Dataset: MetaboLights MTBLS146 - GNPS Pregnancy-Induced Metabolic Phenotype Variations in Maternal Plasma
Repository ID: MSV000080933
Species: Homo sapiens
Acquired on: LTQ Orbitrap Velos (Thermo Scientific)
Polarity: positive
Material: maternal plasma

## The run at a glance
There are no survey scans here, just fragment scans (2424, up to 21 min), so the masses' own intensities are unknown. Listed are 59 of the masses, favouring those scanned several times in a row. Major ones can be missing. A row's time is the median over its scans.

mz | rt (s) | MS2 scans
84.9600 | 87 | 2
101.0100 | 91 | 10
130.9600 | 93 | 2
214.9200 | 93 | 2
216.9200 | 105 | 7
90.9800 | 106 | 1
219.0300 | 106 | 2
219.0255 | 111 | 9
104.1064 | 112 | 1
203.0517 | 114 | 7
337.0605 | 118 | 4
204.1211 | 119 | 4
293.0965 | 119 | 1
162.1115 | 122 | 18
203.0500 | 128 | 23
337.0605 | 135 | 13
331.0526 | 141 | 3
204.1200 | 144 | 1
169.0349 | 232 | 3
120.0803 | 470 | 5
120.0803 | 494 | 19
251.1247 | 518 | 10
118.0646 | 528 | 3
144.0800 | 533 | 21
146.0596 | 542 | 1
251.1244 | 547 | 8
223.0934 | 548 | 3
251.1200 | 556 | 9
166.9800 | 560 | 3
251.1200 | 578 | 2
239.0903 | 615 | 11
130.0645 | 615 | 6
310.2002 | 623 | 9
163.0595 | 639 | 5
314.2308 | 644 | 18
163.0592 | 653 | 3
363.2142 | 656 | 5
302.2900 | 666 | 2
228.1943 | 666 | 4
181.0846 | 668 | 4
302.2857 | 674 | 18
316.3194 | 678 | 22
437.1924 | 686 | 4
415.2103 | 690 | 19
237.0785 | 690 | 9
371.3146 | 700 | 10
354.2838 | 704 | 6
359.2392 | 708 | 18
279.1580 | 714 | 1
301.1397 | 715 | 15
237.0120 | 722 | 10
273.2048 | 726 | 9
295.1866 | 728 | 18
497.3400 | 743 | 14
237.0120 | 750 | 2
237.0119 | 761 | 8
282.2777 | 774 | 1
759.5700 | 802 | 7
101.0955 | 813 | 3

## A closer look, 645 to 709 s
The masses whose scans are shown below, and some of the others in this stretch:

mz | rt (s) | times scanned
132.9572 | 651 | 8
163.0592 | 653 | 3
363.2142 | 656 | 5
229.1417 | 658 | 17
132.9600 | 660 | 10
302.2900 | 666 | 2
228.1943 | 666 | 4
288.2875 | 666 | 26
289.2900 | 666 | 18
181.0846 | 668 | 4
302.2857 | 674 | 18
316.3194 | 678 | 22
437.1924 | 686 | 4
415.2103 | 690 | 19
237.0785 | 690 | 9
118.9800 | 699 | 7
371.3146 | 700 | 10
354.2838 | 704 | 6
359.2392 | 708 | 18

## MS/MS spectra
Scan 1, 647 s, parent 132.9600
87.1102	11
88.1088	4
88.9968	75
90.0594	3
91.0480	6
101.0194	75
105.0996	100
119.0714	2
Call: Reads as inorganic or metal-containing ion. This scan alone may not settle the call.

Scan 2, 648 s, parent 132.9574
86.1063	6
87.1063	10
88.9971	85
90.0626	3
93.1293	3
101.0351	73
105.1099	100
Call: Reads as inorganic or metal-containing ion. This scan alone may not settle the call.

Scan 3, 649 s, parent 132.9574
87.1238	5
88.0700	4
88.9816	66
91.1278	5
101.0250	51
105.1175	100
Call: Reads as inorganic or metal-containing ion. This scan alone may not settle the call.

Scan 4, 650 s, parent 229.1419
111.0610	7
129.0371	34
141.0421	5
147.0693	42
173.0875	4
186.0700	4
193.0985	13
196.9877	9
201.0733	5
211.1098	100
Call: The ion is C12H21O4+. This scan alone may not settle the call. Much of the strong signal is not assigned to this ion.

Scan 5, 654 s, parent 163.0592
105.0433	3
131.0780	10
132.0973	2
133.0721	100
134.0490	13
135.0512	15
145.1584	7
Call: Tentative composition C6H11O5+. This scan alone may not settle the call. Much of the strong signal is not assigned to this ion.

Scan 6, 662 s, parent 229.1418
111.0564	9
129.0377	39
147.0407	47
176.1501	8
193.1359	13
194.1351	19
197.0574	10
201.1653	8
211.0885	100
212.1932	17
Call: Tentative composition C12H21O4+. This scan alone may not settle the call. Much of the strong signal is not assigned to this ion.

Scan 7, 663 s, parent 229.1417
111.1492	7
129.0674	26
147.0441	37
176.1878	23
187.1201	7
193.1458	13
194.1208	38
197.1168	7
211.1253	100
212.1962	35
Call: Tentative composition C12H21O4+. This scan alone may not settle the call. Much of the strong signal is not assigned to this ion.

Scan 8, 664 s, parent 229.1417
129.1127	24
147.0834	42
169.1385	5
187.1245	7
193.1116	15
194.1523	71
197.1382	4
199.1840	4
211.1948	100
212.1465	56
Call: Tentative composition C12H21O4+. This scan alone may not settle the call. Much of the strong signal is not assigned to this ion.

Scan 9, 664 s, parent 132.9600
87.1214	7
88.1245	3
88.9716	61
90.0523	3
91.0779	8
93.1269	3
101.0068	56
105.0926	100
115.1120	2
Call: Reads as inorganic or metal-containing ion. This scan alone may not settle the call.

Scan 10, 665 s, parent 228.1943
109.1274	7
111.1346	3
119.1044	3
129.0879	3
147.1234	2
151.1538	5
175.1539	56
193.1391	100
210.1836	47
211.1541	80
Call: Tentative composition C13H26NO2+. This scan alone may not settle the call. Much of the strong signal is not assigned to this ion.

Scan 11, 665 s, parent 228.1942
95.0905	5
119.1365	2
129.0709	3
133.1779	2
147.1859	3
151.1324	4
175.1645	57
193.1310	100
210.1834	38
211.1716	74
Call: The ion is C13H26NO2+. This scan alone may not settle the call. Much of the strong signal is not assigned to this ion.

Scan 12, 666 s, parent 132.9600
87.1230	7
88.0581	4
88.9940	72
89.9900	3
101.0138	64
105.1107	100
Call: Reads as inorganic or metal-containing ion. This scan alone may not settle the call.

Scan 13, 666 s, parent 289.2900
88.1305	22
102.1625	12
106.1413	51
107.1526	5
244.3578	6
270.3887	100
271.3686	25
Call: Tentative composition C17H38NO2+. The selected precursor is its M+1 isotope peak.

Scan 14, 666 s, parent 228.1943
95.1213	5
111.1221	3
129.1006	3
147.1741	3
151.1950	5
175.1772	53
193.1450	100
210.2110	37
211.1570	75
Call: Tentative composition C13H26NO2+. This scan alone may not settle the call.

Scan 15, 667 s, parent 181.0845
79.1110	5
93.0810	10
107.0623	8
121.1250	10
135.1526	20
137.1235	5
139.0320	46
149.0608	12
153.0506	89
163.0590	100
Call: Tentative composition C10H13O3+. This scan alone may not settle the call. Much of the strong signal is not assigned to this ion.

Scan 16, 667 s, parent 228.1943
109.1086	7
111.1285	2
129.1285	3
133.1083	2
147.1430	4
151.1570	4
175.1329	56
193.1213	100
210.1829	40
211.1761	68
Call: The ion is C13H26NO2+. This scan alone may not settle the call. Much of the strong signal is not assigned to this ion.

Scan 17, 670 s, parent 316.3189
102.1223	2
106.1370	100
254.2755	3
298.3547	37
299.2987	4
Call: Tentative composition C19H42NO2+. This scan alone may not settle the call. Much of the strong signal is not assigned to this ion.

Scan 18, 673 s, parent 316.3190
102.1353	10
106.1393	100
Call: Tentative composition C19H42NO2+. This scan alone may not settle the call. Much of the strong signal is not assigned to this ion.

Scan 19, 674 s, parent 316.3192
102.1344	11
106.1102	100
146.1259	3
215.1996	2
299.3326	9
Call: Tentative composition C19H42NO2+. This scan alone may not settle the call. Much of the strong signal is not assigned to this ion.

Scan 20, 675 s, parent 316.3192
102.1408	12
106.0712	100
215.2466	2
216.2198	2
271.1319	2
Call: Tentative composition C19H42NO2+. This scan alone may not settle the call. Much of the strong signal is not assigned to this ion.

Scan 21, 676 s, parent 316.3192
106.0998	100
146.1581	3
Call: Tentative composition C19H42NO2+. This scan alone may not settle the call. Much of the strong signal is not assigned to this ion.

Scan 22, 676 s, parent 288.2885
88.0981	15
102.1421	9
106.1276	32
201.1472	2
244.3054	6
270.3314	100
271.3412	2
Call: Tentative composition C17H38NO2+. This scan alone may not settle the call. Much of the strong signal is not assigned to this ion.

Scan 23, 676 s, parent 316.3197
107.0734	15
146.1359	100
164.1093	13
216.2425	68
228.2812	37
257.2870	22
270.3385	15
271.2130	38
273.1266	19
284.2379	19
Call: Tentative composition C19H42NO2+. This scan alone may not settle the call. Much of the strong signal is not assigned to this ion.

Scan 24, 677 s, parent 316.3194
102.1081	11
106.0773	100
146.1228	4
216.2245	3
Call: Tentative composition C19H42NO2+. This scan alone may not settle the call.

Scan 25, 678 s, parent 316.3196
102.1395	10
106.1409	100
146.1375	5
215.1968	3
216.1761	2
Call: Tentative composition C19H42NO2+. This scan alone may not settle the call. Much of the strong signal is not assigned to this ion.

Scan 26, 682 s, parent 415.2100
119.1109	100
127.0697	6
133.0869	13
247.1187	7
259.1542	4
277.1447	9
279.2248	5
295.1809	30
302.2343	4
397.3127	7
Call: Tentative composition C22H32NaO6+. This scan alone may not settle the call. Much of the strong signal is not assigned to this ion.

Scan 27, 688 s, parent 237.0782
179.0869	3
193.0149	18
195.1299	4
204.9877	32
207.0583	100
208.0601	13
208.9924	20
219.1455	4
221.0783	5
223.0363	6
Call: Reads as siloxane background ion. This scan alone may not settle the call.

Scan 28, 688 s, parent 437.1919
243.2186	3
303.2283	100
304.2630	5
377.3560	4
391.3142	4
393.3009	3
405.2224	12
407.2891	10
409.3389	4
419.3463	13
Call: Tentative composition C24H30NaO6+. This ion alone may not settle the call. Much of the strong signal is not assigned to this ion.

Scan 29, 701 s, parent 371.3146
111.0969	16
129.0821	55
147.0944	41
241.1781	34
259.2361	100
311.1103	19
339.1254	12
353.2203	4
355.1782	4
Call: Tentative composition C22H43O4+. This scan alone may not settle the call. Much of the strong signal is not assigned to this ion.

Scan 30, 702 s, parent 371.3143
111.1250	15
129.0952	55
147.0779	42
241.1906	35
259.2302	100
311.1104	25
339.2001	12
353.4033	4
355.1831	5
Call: Tentative composition C22H43O4+. This scan alone may not settle the call. Much of the strong signal is not assigned to this ion.

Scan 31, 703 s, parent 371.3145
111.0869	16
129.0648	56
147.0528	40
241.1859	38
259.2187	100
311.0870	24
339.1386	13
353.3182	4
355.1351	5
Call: Tentative composition C22H43O4+. This scan alone may not settle the call. Much of the strong signal is not assigned to this ion.

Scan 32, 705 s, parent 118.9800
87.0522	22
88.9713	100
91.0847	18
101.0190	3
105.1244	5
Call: Reads as inorganic or metal-containing ion. This scan alone may not settle the call.

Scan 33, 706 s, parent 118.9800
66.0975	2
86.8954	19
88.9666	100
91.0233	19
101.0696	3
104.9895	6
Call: Reads as inorganic or metal-containing ion. This scan alone may not settle the call.

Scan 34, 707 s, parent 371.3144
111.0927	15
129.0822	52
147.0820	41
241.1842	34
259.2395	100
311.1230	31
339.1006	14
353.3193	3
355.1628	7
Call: Tentative composition C22H43O4+. This scan alone may not settle the call. Much of the strong signal is not assigned to this ion.

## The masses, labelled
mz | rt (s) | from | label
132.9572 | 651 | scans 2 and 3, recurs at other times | probably an inorganic or metal-containing ion (perhaps background, or a peak's tail)
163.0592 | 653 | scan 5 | tentatively C6H11O5+ (the spectrum may be mixed)
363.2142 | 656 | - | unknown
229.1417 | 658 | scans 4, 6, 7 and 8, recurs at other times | probably C12H21O4+ (the spectrum may be mixed) (perhaps background, or a peak's tail)
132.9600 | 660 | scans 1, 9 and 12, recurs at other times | probably an inorganic or metal-containing ion (perhaps background, or a peak's tail)
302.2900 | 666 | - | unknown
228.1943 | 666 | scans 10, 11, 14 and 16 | tentatively C13H26NO2+ (the spectrum may be mixed)
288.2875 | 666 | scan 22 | tentatively C17H38NO2+ (the spectrum may be mixed)
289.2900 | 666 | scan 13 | perhaps an isotope peak of C17H38NO2+
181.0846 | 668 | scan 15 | tentatively C10H13O3+ (the spectrum may be mixed)
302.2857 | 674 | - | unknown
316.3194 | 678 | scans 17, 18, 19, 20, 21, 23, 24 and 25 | tentatively C19H42NO2+ (the spectrum may be mixed)
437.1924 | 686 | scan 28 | tentatively C24H30NaO6+ (the spectrum may be mixed)
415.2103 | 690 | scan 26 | tentatively C22H32NaO6+ (the spectrum may be mixed)
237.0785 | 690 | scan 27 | probably a siloxane background ion
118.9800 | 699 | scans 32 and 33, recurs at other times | probably an inorganic or metal-containing ion (perhaps background, or a peak's tail)
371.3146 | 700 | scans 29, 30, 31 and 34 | tentatively C22H43O4+ (the spectrum may be mixed)
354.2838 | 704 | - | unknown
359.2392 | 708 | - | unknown